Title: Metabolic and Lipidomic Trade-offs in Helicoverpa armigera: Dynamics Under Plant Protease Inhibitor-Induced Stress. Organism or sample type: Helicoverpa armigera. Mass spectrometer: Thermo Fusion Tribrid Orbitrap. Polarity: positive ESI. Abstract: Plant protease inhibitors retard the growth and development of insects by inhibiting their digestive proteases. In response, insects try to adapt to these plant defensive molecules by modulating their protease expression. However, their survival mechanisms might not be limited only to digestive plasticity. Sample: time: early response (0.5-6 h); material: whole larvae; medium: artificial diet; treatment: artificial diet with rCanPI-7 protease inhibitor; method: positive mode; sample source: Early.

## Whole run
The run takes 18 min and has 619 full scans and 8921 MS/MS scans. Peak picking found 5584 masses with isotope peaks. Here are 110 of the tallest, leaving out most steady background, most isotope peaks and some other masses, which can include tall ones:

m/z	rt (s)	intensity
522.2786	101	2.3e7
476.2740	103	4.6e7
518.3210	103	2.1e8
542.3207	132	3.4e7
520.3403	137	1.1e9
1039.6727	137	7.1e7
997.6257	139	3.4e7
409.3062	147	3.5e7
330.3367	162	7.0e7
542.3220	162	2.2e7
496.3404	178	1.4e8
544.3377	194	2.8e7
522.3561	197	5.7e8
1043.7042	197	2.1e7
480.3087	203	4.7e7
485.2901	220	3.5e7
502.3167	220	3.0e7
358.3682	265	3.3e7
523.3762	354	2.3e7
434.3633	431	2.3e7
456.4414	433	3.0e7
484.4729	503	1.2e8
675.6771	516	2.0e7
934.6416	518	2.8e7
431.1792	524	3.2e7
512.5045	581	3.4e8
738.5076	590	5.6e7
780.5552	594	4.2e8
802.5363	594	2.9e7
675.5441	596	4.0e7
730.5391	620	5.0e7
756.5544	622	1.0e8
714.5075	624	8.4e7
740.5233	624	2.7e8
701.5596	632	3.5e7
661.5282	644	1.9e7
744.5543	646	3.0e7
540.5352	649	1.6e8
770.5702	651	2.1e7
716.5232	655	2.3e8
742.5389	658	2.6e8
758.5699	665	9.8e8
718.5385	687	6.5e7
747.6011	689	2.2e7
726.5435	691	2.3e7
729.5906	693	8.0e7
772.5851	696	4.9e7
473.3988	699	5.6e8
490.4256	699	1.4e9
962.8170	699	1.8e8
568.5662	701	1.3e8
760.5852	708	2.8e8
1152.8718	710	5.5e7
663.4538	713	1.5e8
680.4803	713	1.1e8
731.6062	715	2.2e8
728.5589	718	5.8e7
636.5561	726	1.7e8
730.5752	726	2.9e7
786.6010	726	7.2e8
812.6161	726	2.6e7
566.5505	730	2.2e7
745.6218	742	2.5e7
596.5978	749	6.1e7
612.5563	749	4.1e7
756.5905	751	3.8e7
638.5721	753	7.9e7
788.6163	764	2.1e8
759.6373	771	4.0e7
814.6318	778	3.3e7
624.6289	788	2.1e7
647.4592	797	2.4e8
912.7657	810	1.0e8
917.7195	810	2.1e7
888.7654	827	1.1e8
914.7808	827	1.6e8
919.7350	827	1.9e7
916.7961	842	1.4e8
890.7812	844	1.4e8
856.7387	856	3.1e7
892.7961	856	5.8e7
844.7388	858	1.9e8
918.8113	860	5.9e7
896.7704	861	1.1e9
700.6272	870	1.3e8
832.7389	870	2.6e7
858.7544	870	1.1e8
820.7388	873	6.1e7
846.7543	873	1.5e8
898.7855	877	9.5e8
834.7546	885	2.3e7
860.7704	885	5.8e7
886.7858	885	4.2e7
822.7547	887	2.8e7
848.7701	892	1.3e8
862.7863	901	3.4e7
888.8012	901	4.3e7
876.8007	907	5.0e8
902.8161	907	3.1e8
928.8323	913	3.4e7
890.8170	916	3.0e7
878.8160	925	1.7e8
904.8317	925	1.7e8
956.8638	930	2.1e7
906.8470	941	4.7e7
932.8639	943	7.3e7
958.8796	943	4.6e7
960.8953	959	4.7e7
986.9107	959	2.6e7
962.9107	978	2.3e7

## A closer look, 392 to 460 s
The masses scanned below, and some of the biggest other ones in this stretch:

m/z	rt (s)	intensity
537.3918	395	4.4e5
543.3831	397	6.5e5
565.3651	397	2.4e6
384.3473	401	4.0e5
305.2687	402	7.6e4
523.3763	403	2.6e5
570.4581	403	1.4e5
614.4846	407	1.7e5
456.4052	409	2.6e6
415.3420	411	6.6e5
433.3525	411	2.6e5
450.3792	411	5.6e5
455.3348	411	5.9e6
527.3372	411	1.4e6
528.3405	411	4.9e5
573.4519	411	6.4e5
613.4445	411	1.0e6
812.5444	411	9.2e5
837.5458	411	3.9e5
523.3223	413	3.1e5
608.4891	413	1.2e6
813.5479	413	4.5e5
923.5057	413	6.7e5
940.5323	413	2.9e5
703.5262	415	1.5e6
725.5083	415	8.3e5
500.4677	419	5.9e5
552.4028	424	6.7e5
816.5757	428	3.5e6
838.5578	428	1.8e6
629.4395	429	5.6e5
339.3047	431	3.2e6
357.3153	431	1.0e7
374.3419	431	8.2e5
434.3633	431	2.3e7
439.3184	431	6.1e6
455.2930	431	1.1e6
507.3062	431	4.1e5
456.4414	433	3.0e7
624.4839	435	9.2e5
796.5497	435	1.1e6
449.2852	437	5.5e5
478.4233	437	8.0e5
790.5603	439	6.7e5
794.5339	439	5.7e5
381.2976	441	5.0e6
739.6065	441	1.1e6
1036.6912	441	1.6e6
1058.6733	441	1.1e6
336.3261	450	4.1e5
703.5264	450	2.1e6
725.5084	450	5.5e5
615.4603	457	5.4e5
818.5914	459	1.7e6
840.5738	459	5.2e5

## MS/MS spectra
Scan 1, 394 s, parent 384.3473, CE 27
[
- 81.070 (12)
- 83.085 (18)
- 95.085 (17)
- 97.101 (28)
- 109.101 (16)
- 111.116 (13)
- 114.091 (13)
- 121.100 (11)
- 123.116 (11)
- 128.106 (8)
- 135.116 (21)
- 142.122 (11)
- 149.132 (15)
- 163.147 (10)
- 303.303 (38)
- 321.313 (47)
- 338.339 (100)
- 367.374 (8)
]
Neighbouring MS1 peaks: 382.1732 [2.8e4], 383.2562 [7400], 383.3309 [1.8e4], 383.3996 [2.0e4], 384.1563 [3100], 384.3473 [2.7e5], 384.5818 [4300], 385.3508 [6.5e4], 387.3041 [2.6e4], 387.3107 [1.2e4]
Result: Fragment formulas: 338.339 C22H44NO+, 321.313 C22H41O+, 303.303 C22H39+, 135.116 C10H15+, 97.101 C7H13+, 83.085 C6H11+. Ion C23H46NO3+, likely [M+H]+ of C23H45NO3; structure open. Estimated probability 0.93.
Structure candidates for C23H45NO3 [M+H]+, most likely first:
  23-amino-23-oxotricosanoic acid, NC(=O)CCCCCCCCCCCCCCCCCCCCCC(=O)O 0.13
  other 0.87

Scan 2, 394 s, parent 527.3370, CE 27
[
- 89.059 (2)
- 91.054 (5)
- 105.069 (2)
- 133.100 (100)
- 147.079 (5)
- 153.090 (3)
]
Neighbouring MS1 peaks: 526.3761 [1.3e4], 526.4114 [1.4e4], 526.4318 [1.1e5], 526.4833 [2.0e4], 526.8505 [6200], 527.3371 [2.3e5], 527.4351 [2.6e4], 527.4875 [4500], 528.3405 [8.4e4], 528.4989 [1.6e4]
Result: Fragment formulas: 147.079 C10H11O+, 133.100 C10H13+, 91.054 C7H7+. Ion C32H47O6+, likely [M+H]+ of C32H46O6; structure open. Estimated probability 0.78.

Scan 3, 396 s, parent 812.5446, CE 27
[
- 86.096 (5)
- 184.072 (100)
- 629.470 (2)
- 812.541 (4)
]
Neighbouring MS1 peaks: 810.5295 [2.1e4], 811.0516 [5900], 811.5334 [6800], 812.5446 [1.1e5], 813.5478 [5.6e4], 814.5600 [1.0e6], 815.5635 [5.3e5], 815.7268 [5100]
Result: Assigned ions: 184.072 C5H15NO4P+, 86.096 C5H12N+. The ion is C44H79NO10P+. Estimated probability 0.97. Class: Glycerophospholipids.

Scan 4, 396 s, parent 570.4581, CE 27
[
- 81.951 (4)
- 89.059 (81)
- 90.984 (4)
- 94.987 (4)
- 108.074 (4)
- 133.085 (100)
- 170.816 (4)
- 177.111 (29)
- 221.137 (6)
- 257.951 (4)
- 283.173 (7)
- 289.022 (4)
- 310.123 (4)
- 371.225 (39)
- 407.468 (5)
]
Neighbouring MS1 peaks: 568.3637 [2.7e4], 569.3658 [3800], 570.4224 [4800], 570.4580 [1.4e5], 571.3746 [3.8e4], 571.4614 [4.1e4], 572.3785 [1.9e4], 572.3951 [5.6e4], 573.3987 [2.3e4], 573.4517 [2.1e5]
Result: Assigned product ions: 371.225 C16H35O9+, 177.111 C8H17O4+, 133.085 C6H13O3+, 89.059 C4H9O2+. Ion C29H64NO9+, likely [M+NH4]+ of C29H60O9; structure open. Estimated probability 0.94.
Structure candidates for C29H60O9 [M+NH4]+, most likely first:
  CCCCCCCCCCCC(C)OCCOCCOCCOCCOCCOCCOCCOCCO 0.26
  CCCCCCCCCCCCCOCCOCCOCCOCCOCCOCCOCCOCCO 0.14
  CCCCCCCCCCC(CC)OCCOCCOCCOCCOCCOCCOCCOCCO (in silico) 0.04
  CCCCCCC(CCCCCC)OCCOCCOCCOCCOCCOCCOCCOCCO (in silico) 0.03
  other 0.53

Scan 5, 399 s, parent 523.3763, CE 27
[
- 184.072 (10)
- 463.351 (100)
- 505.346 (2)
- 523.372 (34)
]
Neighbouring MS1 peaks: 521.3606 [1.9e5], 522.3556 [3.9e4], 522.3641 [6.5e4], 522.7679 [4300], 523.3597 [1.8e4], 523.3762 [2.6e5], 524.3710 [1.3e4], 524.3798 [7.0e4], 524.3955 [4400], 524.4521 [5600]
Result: Ion C32H52NaO4+, likely [M+Na]+ of C32H52O4; structure open. Estimated probability 0.93.

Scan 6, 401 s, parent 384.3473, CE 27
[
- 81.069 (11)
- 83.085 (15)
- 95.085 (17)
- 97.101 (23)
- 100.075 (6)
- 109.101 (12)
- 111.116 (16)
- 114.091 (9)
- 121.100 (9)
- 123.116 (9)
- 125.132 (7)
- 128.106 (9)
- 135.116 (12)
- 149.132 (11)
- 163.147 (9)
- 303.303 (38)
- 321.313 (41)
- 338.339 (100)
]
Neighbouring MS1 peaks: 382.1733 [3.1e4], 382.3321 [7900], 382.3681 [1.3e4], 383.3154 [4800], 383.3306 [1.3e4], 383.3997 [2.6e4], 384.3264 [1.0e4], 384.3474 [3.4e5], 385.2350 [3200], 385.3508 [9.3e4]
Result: Assigned ions: 338.339 C22H44NO+, 321.313 C22H41O+. Ion C23H46NO3+, likely [M+H]+ of C23H45NO3; structure open. Estimated probability 0.93.
Structure candidates for C23H45NO3 [M+H]+, most likely first:
  23-amino-23-oxotricosanoic acid, NC(=O)CCCCCCCCCCCCCCCCCCCCCC(=O)O 0.13
  other 0.87

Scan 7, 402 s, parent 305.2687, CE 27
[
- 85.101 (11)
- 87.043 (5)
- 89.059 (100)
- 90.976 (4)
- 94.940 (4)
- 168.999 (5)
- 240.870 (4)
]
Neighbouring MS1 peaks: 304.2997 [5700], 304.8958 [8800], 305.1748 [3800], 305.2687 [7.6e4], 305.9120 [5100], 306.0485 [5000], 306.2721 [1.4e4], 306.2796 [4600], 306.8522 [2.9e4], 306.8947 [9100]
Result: Fragment formulas: 87.043 C4H7O2+, 85.101 C6H13+. Ion C17H37O4+, likely [M+H]+ of C17H36O4; structure open. Estimated probability 0.95.
Structure candidates for C17H36O4 [M+H]+, most likely first:
  CCCCCCCCCCOCCOCCOCC(C)O (in silico) 0.17
  CCCCCCCCCCOCCOCCOCCCO (in silico) 0.03
  other 0.80

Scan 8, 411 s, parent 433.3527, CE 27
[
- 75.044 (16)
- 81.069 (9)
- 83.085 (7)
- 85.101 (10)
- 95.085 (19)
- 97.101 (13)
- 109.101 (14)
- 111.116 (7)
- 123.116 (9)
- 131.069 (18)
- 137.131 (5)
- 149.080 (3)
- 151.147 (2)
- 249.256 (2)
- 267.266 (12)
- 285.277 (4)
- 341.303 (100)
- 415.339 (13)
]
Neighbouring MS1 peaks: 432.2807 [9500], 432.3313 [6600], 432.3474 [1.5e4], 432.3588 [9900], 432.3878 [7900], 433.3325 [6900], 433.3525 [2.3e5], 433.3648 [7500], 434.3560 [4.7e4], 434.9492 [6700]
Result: Losses from the precursor: H2O to 415.339. Fragments: 341.303 C21H41O3+, 131.069 C6H11O3+, 95.085 C7H11+. [M+H]+ of C24H48O6; a weak lead is 3-(2,3-Dihydroxypropoxy)-2-hydroxypropyl stearate, CCCCCCCCCCCCCCCCCC(=O)OCC(O)COCC(O)CO or something close to it. Estimated probability 0.53. Class: Glycerolipids.

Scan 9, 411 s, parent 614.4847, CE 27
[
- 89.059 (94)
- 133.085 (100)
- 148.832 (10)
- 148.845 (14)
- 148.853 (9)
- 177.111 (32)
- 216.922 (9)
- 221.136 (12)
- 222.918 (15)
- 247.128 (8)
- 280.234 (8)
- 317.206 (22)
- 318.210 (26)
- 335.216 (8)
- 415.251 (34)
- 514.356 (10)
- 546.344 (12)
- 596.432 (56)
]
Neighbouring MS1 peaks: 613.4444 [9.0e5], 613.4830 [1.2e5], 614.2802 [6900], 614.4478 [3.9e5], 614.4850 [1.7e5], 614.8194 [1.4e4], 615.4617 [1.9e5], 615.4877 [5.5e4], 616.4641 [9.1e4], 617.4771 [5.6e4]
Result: Ion formula probably C31H68NO10+. Estimated probability 0.63. The spectrum may be mixed.
Structure candidates for C31H64O10 [M+NH4]+, most likely first:
  CCCCCCCCCCCCCOCCOCCOCCOCCOCCOCCOCCOCCOCCO 0.16
  other 0.84

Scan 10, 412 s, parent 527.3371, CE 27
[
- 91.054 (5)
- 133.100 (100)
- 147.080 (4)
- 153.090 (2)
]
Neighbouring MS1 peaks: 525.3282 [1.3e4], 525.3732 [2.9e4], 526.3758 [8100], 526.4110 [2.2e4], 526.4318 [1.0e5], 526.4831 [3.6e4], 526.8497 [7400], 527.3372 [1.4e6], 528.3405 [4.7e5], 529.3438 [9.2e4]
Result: Ion formula probably C32H47O6+. Estimated probability 0.80.

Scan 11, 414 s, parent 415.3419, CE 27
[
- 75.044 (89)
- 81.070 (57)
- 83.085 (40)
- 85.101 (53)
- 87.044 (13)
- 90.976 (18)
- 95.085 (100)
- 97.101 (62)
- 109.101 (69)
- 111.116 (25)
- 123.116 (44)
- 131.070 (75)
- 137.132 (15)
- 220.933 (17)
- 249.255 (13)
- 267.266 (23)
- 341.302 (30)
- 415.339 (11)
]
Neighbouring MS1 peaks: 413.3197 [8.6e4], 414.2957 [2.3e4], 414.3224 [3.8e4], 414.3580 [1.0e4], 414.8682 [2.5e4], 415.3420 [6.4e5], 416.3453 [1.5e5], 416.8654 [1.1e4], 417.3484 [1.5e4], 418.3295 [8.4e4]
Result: Appears at about the same time as scan 8, and together they fit one molecule, C24H48O6, as [M+H]+ there and [M+H-H2O]+ here. The ion is then C24H47O5+.

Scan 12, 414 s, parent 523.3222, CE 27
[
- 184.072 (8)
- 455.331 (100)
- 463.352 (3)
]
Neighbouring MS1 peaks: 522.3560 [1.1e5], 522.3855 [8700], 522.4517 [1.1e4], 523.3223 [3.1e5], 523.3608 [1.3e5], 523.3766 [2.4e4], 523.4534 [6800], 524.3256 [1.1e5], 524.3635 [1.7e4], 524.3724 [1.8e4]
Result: Formula candidates: C24H47N2O10+ 0.28. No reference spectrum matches.

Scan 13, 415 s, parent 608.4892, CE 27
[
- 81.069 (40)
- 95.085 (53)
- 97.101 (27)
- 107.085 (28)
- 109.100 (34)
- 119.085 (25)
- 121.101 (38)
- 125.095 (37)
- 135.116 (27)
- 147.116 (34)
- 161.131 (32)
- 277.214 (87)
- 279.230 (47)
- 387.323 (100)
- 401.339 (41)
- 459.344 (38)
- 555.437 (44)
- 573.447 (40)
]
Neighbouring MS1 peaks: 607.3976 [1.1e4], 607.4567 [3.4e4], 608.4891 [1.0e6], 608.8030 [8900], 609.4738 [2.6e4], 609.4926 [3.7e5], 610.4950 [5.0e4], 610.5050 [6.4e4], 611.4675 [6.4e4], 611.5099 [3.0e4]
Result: Ion formula probably C36H66NO6+. Another ion of the same compound would help confirm this. Estimated probability 0.85.

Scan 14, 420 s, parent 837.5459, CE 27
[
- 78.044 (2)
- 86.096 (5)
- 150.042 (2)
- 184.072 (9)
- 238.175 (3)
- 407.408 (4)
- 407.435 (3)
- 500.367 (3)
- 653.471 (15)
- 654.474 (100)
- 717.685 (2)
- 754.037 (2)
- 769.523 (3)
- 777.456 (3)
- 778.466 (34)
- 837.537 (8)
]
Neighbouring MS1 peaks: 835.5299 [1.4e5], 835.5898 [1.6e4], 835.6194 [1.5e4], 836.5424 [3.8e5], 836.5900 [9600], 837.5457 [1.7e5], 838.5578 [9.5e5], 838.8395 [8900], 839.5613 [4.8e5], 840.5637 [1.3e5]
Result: Losses from the precursor: C3H9N to 778.466. Fragments with one fitting formula: 86.096 C5H12N+. No formula scored well. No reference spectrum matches.

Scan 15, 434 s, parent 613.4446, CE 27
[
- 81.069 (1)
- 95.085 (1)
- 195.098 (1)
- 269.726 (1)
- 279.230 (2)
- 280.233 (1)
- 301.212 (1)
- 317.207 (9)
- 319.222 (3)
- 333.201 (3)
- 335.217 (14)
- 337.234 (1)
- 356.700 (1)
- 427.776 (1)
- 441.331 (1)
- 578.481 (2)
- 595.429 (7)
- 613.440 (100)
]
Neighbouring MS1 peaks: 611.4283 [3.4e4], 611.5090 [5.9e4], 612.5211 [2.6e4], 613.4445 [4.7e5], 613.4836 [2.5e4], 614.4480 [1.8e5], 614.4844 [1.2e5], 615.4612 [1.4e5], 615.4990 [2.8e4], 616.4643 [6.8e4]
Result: This mass peaks at the same time as that of scan 13, and together they fit one molecule, C36H62O6, as [M+NH4]+ there and [M+Na]+ here. So this ion is probably C36H62NaO6+.

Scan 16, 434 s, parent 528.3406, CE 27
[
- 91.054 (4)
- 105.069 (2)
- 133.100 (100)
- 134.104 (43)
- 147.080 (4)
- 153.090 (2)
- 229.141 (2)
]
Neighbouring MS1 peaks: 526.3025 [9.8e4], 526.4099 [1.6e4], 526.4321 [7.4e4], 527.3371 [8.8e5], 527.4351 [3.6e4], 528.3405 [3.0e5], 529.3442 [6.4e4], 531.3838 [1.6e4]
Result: Ion C32H47O6+, likely [M+H]+ of C32H46O6; structure open. What was isolated is the M+1 isotope of that ion. Estimated probability 0.73.

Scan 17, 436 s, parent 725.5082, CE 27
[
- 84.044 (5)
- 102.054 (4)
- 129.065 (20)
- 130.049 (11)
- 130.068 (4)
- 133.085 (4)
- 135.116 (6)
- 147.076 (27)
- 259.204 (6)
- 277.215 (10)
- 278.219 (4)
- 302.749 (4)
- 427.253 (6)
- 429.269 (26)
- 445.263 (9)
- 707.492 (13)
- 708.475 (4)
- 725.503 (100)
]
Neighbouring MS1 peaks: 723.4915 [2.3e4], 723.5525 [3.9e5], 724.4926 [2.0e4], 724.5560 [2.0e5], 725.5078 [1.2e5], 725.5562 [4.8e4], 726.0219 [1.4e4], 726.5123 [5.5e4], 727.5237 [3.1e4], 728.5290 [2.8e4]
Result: Losses from the precursor: H2O to 707.492. Fragments with one fitting formula: 147.076 C5H11N2O3+, 135.116 C10H15+, 130.049 C5H8NO3+, 129.065 C5H9N2O2+, 84.044 C4H6NO+. Possible markers: 84.044 (glutamate or glutamine fragment). No formula scored well. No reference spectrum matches.

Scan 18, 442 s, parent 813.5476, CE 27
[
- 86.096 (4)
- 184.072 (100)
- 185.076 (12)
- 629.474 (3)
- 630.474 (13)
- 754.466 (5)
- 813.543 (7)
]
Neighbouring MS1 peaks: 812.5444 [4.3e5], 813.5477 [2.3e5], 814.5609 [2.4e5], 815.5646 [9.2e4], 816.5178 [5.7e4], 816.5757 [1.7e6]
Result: The ion is C44H79NO10P+. Estimated probability 0.95. Class: Glycerophospholipids. What was isolated is the M+1 isotope of that ion.

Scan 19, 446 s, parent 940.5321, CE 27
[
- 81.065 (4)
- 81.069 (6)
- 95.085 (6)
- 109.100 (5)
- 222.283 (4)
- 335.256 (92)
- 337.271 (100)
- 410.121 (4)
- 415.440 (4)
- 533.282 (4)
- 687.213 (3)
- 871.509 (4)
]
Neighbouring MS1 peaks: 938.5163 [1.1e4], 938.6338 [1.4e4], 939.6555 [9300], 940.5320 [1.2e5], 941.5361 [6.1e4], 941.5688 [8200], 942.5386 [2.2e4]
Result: Ion formula probably C45H84NO15P2+. Another ion of the same compound would help confirm this. Estimated probability 0.80.

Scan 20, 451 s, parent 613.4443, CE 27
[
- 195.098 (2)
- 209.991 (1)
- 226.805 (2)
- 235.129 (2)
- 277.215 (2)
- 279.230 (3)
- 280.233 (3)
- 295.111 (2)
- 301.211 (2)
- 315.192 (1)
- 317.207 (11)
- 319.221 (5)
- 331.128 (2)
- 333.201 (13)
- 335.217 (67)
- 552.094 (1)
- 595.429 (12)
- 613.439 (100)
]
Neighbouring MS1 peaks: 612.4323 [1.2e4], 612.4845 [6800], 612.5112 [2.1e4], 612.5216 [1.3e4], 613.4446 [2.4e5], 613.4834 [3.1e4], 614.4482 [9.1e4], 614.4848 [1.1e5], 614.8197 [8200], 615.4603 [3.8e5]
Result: This mass peaks at the same time as that of scan 13, and together they fit one molecule, C36H62O6, as [M+NH4]+ there and [M+Na]+ here. So this ion is probably C36H62NaO6+.

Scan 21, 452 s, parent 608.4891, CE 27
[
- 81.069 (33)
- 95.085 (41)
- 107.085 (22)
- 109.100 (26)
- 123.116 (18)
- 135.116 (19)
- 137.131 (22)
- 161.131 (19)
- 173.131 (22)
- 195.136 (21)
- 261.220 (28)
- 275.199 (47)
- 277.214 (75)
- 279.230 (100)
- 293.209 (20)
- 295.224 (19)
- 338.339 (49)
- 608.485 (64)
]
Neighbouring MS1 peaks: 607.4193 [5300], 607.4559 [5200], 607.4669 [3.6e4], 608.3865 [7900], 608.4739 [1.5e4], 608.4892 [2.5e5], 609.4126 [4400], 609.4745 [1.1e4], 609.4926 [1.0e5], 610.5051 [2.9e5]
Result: Assigned product ions: 279.230 C18H31O2+, 277.214 C18H29O2+. Ion formula probably C36H66NO6+. Estimated probability 0.89.

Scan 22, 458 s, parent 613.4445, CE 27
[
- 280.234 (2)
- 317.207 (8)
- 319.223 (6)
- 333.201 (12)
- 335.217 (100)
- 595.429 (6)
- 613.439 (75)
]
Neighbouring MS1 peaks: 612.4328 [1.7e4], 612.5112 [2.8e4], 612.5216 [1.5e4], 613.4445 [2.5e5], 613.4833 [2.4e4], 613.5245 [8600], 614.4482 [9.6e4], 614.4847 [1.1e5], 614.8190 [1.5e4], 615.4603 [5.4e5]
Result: This mass peaks at the same time as that of scan 13, and together they fit one molecule, C36H62O6, as [M+NH4]+ there and [M+Na]+ here. That would make the ion C36H62NaO6+.

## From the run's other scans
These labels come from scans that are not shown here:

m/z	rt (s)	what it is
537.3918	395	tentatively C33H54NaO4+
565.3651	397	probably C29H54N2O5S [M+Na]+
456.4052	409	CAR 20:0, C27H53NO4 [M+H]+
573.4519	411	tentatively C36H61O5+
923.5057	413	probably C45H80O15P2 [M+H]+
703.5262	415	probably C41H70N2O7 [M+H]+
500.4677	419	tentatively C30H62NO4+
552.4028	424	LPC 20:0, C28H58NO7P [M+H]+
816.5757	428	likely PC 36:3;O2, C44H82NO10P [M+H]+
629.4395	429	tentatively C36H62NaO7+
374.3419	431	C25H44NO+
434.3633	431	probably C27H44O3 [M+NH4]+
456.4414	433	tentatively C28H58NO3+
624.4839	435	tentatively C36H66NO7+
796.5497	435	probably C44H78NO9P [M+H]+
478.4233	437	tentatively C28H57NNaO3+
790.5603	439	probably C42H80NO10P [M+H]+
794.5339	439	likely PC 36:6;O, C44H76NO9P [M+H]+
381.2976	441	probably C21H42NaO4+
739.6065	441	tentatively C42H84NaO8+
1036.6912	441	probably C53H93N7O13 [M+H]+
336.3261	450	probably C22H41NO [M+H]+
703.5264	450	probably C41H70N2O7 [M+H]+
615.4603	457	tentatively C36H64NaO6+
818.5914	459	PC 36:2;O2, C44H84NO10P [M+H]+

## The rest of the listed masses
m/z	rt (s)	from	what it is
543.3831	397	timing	probably [M+H]+ of the molecule that gives 565.3651 (C29H54N2O5S)
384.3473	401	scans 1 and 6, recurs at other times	probably C23H45NO3 [M+H]+ (perhaps background, or a peak's tail)
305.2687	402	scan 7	probably C17H36O4 [M+H]+
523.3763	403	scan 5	probably C32H52O4 [M+Na]+
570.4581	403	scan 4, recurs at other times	probably C29H60O9 [M+NH4]+ (perhaps background, or a peak's tail)
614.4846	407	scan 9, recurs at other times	tentatively C31H68NO10+ (the spectrum may be mixed) (perhaps background, or a peak's tail)
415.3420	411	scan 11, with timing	probably [M+H-H2O]+ of the molecule that gives 433.3525 (C24H48O6), usually a lab contaminant
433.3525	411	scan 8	tentatively 3-(2,3-Dihydroxypropoxy)-2-hydroxypropyl stearate or an isomer, C24H48O6 [M+H]+, usually a lab contaminant
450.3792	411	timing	probably [M+NH4]+ of the molecule that gives 433.3525 (C24H48O6), usually a lab contaminant
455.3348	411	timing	probably [M+Na]+ of the molecule that gives 433.3525 (C24H48O6), usually a lab contaminant
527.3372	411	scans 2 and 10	probably C32H46O6 [M+H]+
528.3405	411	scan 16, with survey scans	probably an isotope peak of 527.3372
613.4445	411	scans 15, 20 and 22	probably C36H62O6 [M+Na]+
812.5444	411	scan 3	C44H79NO10P+
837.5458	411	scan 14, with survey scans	probably an isotope peak of 836.5424
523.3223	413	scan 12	unknown
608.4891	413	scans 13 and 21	tentatively C36H66NO6+
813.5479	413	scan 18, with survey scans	probably an isotope peak of 812.5444
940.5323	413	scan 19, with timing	probably [M+NH4]+ of the molecule that gives 923.5057 (C45H80O15P2)
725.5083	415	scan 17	unknown
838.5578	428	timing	probably [M+Na]+ of the molecule that gives 816.5757 (likely PC 36:3;O2)
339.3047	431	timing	probably [M+H-H2O]+ of the molecule that gives 374.3419 (C25H40O)
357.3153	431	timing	probably [M+H]+ of the molecule that gives 374.3419 (C25H40O)
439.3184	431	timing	probably [M+Na]+ of the molecule that gives 434.3633 (C27H44O3)
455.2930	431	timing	probably [M+K]+ of the molecule that gives 434.3633 (C27H44O3)
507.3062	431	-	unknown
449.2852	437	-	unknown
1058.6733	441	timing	probably [M+Na]+ of the molecule that gives 1036.6912 (C53H93N7O13)
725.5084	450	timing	probably [M+Na]+ of the molecule that gives 703.5264 (C41H70N2O7)
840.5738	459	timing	probably [M+Na]+ of the molecule that gives 818.5914 (PC 36:2;O2)

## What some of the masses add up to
- At 397 s, 2 masses probably come from one molecule, C29H54N2O5S: 565.3651 [M+Na]+ and 543.3831 [M+H]+.
- At 411 s, 4 masses probably come from one molecule, tentatively 3-(2,3-Dihydroxypropoxy)-2-hydroxypropyl stearate or an isomer (C24H48O6), usually a lab contaminant: 433.3525 [M+H]+, 455.3348 [M+Na]+, 450.3792 [M+NH4]+ and 415.3420 [M+H-H2O]+.
- At 413 s, 2 masses probably come from one molecule, C45H80O15P2: 923.5057 [M+H]+ and 940.5323 [M+NH4]+.
- At 428 s, 2 masses probably come from one molecule, likely PC 36:3;O2 (C44H82NO10P): 816.5757 [M+H]+ and 838.5578 [M+Na]+.
- At 431 s, 3 masses probably come from one molecule, C27H44O3: 434.3633 [M+NH4]+, 439.3184 [M+Na]+ and 455.2930 [M+K]+.
- At 431 s, 3 masses probably come from one molecule, C25H40O: 374.3419 [M+NH4]+, 357.3153 [M+H]+ and 339.3047 [M+H-H2O]+.
- At 441 s, 2 masses probably come from one molecule, C53H93N7O13: 1036.6912 [M+H]+ and 1058.6733 [M+Na]+.
- At 450 s, 2 masses probably come from one molecule, C41H70N2O7: 703.5264 [M+H]+ and 725.5084 [M+Na]+.
- At 459 s, 2 masses probably come from one molecule, PC 36:2;O2 (C44H84NO10P): 818.5914 [M+H]+ and 840.5738 [M+Na]+.